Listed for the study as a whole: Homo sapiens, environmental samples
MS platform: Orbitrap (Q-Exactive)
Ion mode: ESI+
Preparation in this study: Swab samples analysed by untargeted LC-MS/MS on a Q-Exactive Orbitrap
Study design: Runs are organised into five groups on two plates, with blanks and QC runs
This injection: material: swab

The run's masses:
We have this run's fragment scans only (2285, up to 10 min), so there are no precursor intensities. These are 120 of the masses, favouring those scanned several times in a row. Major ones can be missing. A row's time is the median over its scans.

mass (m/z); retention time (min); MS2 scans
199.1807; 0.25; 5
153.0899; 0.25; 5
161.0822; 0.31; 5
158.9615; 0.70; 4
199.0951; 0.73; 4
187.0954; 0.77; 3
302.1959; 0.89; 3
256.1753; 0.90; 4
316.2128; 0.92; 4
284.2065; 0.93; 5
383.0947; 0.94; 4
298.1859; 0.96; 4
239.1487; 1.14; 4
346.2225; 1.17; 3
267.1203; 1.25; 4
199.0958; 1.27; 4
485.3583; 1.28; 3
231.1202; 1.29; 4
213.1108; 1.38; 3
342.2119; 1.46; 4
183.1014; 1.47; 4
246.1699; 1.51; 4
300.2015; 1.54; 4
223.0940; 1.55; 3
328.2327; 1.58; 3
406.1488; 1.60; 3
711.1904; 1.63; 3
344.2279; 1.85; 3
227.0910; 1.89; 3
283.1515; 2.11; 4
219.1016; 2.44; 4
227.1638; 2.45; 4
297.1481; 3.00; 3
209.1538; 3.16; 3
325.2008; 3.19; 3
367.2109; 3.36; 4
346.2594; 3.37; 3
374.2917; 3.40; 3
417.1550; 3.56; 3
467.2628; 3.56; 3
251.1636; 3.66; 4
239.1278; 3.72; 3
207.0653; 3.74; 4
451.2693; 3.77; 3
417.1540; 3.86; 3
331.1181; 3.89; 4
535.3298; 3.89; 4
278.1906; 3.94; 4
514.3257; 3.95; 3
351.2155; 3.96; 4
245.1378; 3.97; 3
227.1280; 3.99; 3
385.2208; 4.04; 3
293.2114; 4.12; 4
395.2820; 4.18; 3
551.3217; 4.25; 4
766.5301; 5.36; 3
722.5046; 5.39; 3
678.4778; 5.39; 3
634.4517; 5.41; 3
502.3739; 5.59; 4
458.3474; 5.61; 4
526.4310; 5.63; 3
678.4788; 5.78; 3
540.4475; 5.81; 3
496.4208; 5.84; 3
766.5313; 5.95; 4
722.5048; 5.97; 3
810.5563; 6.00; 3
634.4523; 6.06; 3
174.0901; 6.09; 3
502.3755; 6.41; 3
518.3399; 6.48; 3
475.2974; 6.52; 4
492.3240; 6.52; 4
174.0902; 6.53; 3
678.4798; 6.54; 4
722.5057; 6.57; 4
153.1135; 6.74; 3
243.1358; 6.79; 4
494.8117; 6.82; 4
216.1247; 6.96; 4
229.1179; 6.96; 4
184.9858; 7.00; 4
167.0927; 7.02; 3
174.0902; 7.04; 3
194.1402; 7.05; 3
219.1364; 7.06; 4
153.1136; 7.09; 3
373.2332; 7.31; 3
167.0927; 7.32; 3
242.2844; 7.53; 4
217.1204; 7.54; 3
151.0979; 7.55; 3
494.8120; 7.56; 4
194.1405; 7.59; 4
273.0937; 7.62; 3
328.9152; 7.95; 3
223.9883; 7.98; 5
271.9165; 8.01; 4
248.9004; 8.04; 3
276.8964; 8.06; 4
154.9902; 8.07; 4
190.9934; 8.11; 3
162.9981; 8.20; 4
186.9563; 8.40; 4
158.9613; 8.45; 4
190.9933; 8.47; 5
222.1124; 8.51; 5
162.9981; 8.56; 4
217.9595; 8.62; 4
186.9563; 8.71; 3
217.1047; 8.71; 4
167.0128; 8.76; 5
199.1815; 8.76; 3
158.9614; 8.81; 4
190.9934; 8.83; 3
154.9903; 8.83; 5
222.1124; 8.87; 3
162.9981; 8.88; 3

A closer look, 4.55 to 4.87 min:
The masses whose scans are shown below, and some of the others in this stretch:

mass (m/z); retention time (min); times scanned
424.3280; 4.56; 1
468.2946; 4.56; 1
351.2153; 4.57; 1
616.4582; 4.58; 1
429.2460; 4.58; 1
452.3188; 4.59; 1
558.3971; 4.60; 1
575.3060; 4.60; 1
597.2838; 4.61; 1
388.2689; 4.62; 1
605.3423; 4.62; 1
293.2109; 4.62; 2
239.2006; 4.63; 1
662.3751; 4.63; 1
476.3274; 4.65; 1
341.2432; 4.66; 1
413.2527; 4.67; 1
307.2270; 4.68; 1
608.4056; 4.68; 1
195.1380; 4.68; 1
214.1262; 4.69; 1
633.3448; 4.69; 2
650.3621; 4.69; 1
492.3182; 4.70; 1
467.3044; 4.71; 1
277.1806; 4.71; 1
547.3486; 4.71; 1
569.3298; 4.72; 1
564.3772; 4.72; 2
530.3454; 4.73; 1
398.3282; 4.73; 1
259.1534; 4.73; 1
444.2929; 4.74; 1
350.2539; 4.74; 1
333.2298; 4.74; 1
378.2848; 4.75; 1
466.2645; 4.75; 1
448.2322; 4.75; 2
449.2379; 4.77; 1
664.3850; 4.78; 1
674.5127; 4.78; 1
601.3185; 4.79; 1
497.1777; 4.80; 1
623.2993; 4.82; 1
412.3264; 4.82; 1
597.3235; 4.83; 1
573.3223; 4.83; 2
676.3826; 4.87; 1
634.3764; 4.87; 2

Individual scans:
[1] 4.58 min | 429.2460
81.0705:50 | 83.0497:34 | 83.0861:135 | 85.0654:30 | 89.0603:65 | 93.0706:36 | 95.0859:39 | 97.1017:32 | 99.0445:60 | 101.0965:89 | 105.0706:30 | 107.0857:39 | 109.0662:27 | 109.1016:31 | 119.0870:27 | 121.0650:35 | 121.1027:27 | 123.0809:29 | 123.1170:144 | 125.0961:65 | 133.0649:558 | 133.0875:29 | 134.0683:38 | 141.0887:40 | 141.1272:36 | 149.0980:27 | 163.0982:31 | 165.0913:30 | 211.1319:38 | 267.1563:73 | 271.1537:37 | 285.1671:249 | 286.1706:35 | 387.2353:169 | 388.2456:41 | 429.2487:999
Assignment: Tentative composition C22H37O8+. This scan alone may not settle the call.
Ranked candidates for C22H36O8 [M+H]+:
  CC1(C)COC(=O)CCCCC(=O)OCC(C)(C)COC(=O)CCCCC(=O)OC1 0.18
  none of these 0.82
Peak assignments:
  81.0705 C6H9+
  83.0497 C5H7O+
  83.0861 C6H11+
  85.0654 C5H9O+
  89.0603 C4H9O2+
  93.0706 C7H9+
  95.0859 C7H11+
  97.1017 C7H13+
  99.0445 C5H7O2+
  101.0965 C6H13O+
  105.0706 C8H9+
  107.0857 C8H11+
  109.1016 C8H13+
  121.0650 C8H9O+
  123.1170 C9H15+
  133.0649 C9H9O+
  141.1272 C9H17O+
  165.0913 C10H13O2+
  271.1537 C14H23O5+ (C8H14O3 lost)
  429.2487 C22H37O8+ (precursor)

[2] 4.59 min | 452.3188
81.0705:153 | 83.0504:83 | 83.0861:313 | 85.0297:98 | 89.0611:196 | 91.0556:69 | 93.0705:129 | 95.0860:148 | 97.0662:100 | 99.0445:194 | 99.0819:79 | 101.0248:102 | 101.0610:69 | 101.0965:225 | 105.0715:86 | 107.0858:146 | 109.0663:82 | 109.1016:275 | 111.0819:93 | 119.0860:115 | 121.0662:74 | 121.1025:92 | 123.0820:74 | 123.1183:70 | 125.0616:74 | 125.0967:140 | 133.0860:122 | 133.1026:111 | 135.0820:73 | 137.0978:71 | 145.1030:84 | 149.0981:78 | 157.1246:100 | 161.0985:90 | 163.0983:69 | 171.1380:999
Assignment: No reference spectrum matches. No confident formula. Small ions: 171.1380 C10H19O2+, 119.0860 C9H11+, 109.1016 C8H13+, 107.0858 C8H11+, 101.0965 C6H13O+, 99.0445 C5H7O2+, 95.0860 C7H11+, 93.0705 C7H9+, 83.0861 C6H11+, 81.0705 C6H9+.

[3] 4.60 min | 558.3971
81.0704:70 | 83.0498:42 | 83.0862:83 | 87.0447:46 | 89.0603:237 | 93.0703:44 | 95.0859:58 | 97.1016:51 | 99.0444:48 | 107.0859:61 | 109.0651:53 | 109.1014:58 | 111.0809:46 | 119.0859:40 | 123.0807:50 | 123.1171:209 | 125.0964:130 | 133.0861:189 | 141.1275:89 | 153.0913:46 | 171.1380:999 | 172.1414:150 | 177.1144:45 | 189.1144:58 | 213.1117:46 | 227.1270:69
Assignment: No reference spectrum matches. Tentative formulas, best first: C30H56NO8+, score 0.17; C28H57NNaO8+, score 0.08. Small ions: 171.1380 C10H19O2+, 141.1275 C9H17O+, 123.1171 C9H15+, 109.1014 C8H13+, 109.0651 C7H9O+, 107.0859 C8H11+, 97.1016 C7H13+, 95.0859 C7H11+, 89.0603 C4H9O2+, 83.0862 C6H11+, 81.0704 C6H9+. Possible markers: 89.0603 (polyethylene glycol unit).

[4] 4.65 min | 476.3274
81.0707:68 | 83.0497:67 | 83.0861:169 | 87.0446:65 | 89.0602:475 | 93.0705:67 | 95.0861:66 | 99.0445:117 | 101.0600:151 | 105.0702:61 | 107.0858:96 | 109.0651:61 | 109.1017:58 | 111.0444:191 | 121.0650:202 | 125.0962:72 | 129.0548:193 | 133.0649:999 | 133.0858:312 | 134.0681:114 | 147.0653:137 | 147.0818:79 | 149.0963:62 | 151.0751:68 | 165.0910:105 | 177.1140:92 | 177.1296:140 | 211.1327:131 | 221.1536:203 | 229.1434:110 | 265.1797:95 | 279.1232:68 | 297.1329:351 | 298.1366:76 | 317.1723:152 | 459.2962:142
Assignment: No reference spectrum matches. No confident formula. Small ions: 149.0963 C10H13O+, 129.0548 C6H9O3+, 121.0650 C8H9O+, 111.0444 C6H7O2+, 109.1017 C8H13+, 109.0651 C7H9O+, 107.0858 C8H11+, 105.0702 C8H9+, 101.0600 C5H9O2+, 99.0445 C5H7O2+, 95.0861 C7H11+, 93.0705 C7H9+, 89.0602 C4H9O2+, 87.0446 C4H7O2+, 83.0861 C6H11+, 83.0497 C5H7O+, 81.0707 C6H9+. Possible markers: 89.0602 (polyethylene glycol unit).

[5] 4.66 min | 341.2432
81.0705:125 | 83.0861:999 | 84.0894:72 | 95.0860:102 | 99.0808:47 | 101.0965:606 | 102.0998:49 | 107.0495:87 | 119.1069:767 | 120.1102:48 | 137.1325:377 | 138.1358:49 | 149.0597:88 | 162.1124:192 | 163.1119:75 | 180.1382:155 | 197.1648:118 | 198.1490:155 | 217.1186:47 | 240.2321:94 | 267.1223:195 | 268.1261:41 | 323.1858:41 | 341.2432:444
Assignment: Likely formula C18H32N2O4 ([M+H]+, ion C18H33N2O4+). Likely class: Carboxylic acids and derivatives. This scan alone may not settle the call.
Peak assignments:
  81.0705 C6H9+
  83.0861 C6H11+
  95.0860 C7H11+
  99.0808 C6H11O+
  101.0965 C6H13O+
  107.0495 C7H7O+
  119.1069 C6H15O2+
  137.1325 C10H17+
  149.0597 C9H9O2+
  162.1124 C7H16NO3+ (C11H17NO lost)
  163.1119 C11H15O+ (C7H18N2O3 lost)
  180.1382 C11H18NO+ (C7H15NO3 lost)
  197.1648 C11H21N2O+ (C7H12O3 lost)
  198.1490 C11H20NO2+ (C7H13NO2 lost)
  217.1186 C9H17N2O4+ (C9H16 lost)
  240.2321 C15H30NO+ (C3H3NO3 lost)
  341.2432 C18H33N2O4+ (precursor)

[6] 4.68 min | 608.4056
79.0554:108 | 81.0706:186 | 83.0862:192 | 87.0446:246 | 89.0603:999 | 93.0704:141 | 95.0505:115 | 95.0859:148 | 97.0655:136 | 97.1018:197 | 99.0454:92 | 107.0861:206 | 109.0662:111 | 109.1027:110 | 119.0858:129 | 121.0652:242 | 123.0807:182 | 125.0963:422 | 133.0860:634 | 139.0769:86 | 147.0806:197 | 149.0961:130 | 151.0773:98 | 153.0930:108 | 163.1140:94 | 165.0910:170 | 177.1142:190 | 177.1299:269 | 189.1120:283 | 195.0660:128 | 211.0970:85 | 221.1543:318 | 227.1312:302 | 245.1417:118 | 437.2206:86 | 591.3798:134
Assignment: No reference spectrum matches. No confident formula. Precursor loses NH3 to 591.3798. Small ions: 149.0961 C10H13O+, 121.0652 C8H9O+, 119.0858 C9H11+, 107.0861 C8H11+, 97.1018 C7H13+, 97.0655 C6H9O+, 95.0859 C7H11+, 93.0704 C7H9+, 89.0603 C4H9O2+, 87.0446 C4H7O2+, 83.0862 C6H11+, 81.0706 C6H9+. Possible markers: 89.0603 (polyethylene glycol unit).

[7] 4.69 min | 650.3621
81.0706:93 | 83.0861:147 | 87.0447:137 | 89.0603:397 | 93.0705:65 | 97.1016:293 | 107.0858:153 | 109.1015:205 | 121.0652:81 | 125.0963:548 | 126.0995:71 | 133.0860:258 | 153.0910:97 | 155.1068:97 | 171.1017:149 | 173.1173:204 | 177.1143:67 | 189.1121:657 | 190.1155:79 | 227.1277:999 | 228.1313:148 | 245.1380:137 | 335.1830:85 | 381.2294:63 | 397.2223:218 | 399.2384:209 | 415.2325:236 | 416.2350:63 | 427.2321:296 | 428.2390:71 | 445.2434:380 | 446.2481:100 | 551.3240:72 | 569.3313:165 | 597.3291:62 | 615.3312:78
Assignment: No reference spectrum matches. No confident formula. Small ions: 173.1173 C9H17O3+, 171.1017 C9H15O3+, 155.1068 C9H15O2+, 121.0652 C8H9O+, 109.1015 C8H13+, 107.0858 C8H11+, 97.1016 C7H13+, 93.0705 C7H9+, 89.0603 C4H9O2+, 87.0447 C4H7O2+, 83.0861 C6H11+, 81.0706 C6H9+. Possible markers: 89.0603 (polyethylene glycol unit).

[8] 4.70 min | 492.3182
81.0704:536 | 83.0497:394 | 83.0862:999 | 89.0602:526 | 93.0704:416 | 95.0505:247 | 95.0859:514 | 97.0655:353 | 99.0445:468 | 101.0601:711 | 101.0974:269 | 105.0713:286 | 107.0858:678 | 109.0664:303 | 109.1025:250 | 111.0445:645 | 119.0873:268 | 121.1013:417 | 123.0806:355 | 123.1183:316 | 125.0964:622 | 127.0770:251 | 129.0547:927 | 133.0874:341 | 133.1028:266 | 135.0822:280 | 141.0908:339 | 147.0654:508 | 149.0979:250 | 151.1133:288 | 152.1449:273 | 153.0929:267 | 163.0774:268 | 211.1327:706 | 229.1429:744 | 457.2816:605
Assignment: Likely formula C24H42O9 ([M+NH4]+, ion C24H46NO9+). This scan alone may not settle the call.
Ranked candidates for C24H42O9 [M+NH4]+:
  O=C(O)CCCCC(=O)OCCCCCCOC(=O)CCCCC(=O)OCCCCCCO (in silico) 0.11
  none of these 0.89
Peak assignments:
  81.0704 C6H9+
  83.0497 C5H7O+
  83.0862 C6H11+
  89.0602 C4H9O2+
  93.0704 C7H9+
  95.0859 C7H11+
  97.0655 C6H9O+
  99.0445 C5H7O2+
  101.0601 C5H9O2+
  107.0858 C8H11+
  111.0445 C6H7O2+
  121.1013 C9H13+
  129.0547 C6H9O3+
  141.0908 C8H13O2+
  147.0654 C6H11O4+
  211.1327 C12H19O3+
  229.1429 C12H21O4+
  457.2816 C24H41O8+ (H2O + NH3 lost)

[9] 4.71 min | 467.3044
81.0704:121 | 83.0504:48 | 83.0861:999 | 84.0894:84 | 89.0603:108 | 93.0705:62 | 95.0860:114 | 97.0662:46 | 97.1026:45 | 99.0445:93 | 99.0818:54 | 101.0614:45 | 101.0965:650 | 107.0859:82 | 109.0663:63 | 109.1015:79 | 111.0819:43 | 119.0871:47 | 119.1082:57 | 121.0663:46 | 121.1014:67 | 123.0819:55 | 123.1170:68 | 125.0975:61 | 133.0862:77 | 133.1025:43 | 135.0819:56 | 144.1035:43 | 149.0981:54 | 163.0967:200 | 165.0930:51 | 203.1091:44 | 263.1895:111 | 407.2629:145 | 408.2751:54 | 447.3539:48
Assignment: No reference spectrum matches. Tentative formulas, best first: C24H43N4O3S+, score 0.08. Small ions: 163.0967 C7H15O4+, 123.1170 C9H15+, 121.1014 C9H13+, 109.1015 C8H13+, 107.0859 C8H11+, 101.0965 C6H13O+, 99.0445 C5H7O2+, 95.0860 C7H11+, 93.0705 C7H9+, 89.0603 C4H9O2+, 83.0861 C6H11+, 81.0704 C6H9+.

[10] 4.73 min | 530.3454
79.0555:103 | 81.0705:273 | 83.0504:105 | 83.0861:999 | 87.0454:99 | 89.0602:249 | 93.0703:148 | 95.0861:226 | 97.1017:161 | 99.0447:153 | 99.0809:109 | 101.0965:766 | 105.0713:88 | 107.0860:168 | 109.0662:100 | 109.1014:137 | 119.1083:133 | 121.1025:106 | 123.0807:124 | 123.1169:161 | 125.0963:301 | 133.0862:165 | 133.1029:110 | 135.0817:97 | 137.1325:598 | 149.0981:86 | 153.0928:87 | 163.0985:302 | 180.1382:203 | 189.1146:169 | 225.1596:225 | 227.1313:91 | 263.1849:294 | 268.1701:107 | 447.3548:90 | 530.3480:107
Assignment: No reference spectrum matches. No confident formula. Small ions: 137.1325 C10H17+, 123.1169 C9H15+, 109.1014 C8H13+, 107.0860 C8H11+, 101.0965 C6H13O+, 99.0809 C6H11O+, 99.0447 C5H7O2+, 97.1017 C7H13+, 95.0861 C7H11+, 93.0703 C7H9+, 89.0602 C4H9O2+, 83.0861 C6H11+, 81.0705 C6H9+. Possible markers: 89.0602 (polyethylene glycol unit).

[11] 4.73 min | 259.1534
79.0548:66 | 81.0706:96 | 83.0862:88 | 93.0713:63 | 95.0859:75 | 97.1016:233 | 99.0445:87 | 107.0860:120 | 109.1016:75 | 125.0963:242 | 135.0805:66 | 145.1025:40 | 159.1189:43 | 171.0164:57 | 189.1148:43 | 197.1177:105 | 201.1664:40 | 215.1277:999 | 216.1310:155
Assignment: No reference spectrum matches. Tentative formulas, best first: C13H23O5+, score 0.76. If right, neutral C13H22O5, [M+H]+. If C13H23O5+: assigned product ions: 215.1277 C11H19O4+, 197.1177 C11H17O3+, 109.1016 C8H13+, 107.0860 C8H11+, 99.0445 C5H7O2+, 97.1016 C7H13+, 95.0859 C7H11+, 83.0862 C6H11+, 81.0706 C6H9+, 79.0548 C6H7+. Precursor loses C6H10O5 to 97.1016.

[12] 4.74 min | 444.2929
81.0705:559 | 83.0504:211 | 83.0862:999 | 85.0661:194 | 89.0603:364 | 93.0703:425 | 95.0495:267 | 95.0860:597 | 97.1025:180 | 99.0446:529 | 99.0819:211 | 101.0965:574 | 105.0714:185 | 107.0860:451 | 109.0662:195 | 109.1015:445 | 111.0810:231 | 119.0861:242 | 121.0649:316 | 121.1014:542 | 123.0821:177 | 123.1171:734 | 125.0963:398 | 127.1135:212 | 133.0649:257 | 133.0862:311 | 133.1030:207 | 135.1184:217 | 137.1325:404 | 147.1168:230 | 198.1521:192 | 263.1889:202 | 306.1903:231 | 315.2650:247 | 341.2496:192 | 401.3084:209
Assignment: Likely formula C23H41NO7 ([M+H]+, ion C23H42NO7+).
Peak assignments:
  81.0705 C6H9+
  83.0862 C6H11+
  89.0603 C4H9O2+
  93.0703 C7H9+
  95.0495 C6H7O+
  95.0860 C7H11+
  99.0446 C5H7O2+
  101.0965 C6H13O+
  107.0860 C8H11+
  109.1015 C8H13+
  111.0810 C7H11O+
  119.0861 C9H11+
  121.0649 C8H9O+
  121.1014 C9H13+
  123.1171 C9H15+
  133.0649 C9H9O+
  137.1325 C10H17+
  147.1168 C11H15+
  263.1889 C16H25NO2+•
  306.1903 C14H28NO6+ (C9H14O lost)

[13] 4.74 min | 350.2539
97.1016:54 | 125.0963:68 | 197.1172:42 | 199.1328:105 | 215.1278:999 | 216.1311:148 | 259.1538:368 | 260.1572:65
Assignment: Composition C17H36NO6+; not identified further. Some main peaks are unassigned, so the spectrum may be mixed.

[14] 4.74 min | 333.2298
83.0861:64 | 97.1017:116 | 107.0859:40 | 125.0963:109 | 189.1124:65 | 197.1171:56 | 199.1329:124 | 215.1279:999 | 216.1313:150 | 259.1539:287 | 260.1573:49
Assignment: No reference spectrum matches. No confident formula. Small ions: 97.1017 C7H13+, 83.0861 C6H11+.

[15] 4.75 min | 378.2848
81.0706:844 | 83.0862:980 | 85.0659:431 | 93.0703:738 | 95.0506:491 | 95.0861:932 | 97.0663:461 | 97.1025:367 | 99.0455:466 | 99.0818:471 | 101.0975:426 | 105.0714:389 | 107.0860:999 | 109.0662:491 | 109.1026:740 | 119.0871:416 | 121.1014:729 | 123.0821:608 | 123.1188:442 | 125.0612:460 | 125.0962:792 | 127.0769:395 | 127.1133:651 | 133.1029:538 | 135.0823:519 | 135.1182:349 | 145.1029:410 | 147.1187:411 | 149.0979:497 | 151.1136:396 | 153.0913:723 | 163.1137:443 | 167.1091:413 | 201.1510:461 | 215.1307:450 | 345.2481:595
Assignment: Tentative composition C19H40NO6+.

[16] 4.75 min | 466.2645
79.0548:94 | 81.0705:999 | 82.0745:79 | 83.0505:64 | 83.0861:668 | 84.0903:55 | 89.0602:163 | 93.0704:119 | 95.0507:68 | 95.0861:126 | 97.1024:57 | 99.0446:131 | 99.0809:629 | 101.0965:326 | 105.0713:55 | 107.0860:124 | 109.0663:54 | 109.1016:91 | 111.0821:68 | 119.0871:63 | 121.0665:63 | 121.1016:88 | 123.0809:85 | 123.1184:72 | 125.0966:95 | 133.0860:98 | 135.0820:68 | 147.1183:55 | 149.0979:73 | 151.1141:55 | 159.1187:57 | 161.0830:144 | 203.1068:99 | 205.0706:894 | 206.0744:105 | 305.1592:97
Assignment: Likely formula C21H36O10 ([M+NH4]+, ion C21H40NO10+).
Peak assignments:
  79.0548 C6H7+
  81.0705 C6H9+
  83.0861 C6H11+
  89.0602 C4H9O2+
  93.0704 C7H9+
  95.0861 C7H11+
  99.0446 C5H7O2+
  99.0809 C6H11O+
  101.0965 C6H13O+
  107.0860 C8H11+
  109.1016 C8H13+
  121.1016 C9H13+
  161.0830 C10H11NO+•
  203.1068 C13H15O2+
  205.0706 C8H13O6+
  305.1592 C14H25O7+ (C7H15NO3 lost)

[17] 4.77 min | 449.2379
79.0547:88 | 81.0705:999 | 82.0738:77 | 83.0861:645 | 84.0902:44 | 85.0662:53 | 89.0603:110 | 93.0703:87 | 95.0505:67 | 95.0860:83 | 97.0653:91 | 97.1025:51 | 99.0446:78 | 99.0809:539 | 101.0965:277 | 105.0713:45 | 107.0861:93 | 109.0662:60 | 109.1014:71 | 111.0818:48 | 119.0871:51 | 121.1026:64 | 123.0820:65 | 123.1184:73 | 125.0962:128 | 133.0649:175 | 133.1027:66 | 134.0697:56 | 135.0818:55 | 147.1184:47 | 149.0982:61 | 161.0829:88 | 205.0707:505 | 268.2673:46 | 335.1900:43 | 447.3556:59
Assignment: Appears at about the same time as scan 16, and together they fit one molecule, C21H36O10, as [M+NH4]+ there and [M+H]+ here. So this ion is probably C21H37O10+.
Peak assignments:
  79.0547 C6H7+
  81.0705 C6H9+
  83.0861 C6H11+
  89.0603 C4H9O2+
  93.0703 C7H9+
  95.0860 C7H11+
  97.0653 C6H9O+
  99.0446 C5H7O2+
  99.0809 C6H11O+
  101.0965 C6H13O+
  107.0861 C8H11+
  109.1014 C8H13+
  133.0649 C9H9O+
  205.0707 C8H13O6+

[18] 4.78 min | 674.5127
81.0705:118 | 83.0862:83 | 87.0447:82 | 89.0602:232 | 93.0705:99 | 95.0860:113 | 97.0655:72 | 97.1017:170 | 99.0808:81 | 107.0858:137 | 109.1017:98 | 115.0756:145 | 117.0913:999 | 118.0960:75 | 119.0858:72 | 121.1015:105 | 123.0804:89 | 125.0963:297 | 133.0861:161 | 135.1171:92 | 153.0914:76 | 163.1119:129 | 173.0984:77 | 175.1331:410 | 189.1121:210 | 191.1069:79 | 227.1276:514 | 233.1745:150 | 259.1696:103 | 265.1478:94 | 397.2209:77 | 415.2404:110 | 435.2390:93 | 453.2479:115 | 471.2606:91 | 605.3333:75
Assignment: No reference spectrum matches. No confident formula. Small ions: 163.1119 C11H15O+, 153.0914 C9H13O2+, 135.1171 C10H15+, 121.1015 C9H13+, 119.0858 C9H11+, 117.0913 C6H13O2+, 115.0756 C6H11O2+, 109.1017 C8H13+, 107.0858 C8H11+, 99.0808 C6H11O+, 97.1017 C7H13+, 97.0655 C6H9O+, 95.0860 C7H11+, 93.0705 C7H9+, 89.0602 C4H9O2+, 87.0447 C4H7O2+, 83.0862 C6H11+, 81.0705 C6H9+. Possible markers: 89.0602 (polyethylene glycol unit).

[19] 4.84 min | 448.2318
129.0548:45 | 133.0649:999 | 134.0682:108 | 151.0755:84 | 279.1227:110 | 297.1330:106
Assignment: Likely formula C24H30O7 ([M+NH4]+, ion C24H34NO7+). Likely class: Benzene and substituted derivatives.
Peak assignments:
  129.0548 C6H9O3+
  133.0649 C9H9O+
  151.0755 C9H11O2+
  279.1227 C15H19O5+ (C9H15NO2 lost)
  297.1330 C15H21O6+ (C9H13NO lost)

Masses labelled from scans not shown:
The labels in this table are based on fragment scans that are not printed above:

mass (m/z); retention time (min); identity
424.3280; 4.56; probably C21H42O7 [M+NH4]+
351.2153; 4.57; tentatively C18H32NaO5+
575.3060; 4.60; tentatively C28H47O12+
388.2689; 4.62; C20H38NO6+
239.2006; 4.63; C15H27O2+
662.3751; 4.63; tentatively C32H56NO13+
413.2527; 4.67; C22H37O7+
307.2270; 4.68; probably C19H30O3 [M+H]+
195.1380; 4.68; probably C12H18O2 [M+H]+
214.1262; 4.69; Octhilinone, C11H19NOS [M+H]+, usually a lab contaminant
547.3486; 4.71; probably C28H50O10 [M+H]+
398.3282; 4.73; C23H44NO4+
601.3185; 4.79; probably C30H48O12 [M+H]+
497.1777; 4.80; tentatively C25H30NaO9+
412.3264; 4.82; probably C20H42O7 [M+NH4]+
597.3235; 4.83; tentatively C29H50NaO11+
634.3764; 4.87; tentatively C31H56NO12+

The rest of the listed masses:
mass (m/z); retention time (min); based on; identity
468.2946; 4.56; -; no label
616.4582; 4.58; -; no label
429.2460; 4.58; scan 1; tentatively C22H37O8+
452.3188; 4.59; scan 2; no label
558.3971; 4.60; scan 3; no label
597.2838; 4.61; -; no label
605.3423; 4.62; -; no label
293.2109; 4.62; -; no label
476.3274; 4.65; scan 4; no label
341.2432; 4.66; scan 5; probably C18H32N2O4 [M+H]+
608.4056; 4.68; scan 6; no label
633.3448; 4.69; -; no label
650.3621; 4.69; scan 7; no label
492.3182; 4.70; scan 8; probably C24H42O9 [M+NH4]+
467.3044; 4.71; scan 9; no label
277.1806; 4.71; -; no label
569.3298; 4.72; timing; probably [M+Na]+ of the molecule that gives 547.3486 (C28H50O10)
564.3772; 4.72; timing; probably [M+NH4]+ of the molecule that gives 547.3486 (C28H50O10)
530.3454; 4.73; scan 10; no label
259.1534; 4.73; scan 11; no label
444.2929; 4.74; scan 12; probably C23H41NO7 [M+H]+
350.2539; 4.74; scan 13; probably C17H36NO6+ (the spectrum may be mixed)
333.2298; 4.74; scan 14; no label
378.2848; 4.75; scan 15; tentatively C19H40NO6+
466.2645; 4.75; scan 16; probably C21H36O10 [M+NH4]+
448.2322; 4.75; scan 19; probably C24H30O7 [M+NH4]+
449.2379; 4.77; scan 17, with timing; probably [M+H]+ of the molecule that gives 466.2645 (C21H36O10)
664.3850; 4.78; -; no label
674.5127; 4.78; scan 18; no label
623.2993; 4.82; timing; probably [M+Na]+ of the molecule that gives 601.3185 (C30H48O12)
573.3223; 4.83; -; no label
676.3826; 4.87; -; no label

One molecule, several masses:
- At 4.71 min, 3 masses probably come from one molecule, C28H50O10: 547.3486 [M+H]+, 569.3298 [M+Na]+ and 564.3772 [M+NH4]+.
- At 4.75 min, 2 masses probably come from one molecule, C21H36O10: 466.2645 [M+NH4]+ and 449.2379 [M+H]+.
- At 4.79 min, 2 masses probably come from one molecule, C30H48O12: 601.3185 [M+H]+ and 623.2993 [M+Na]+.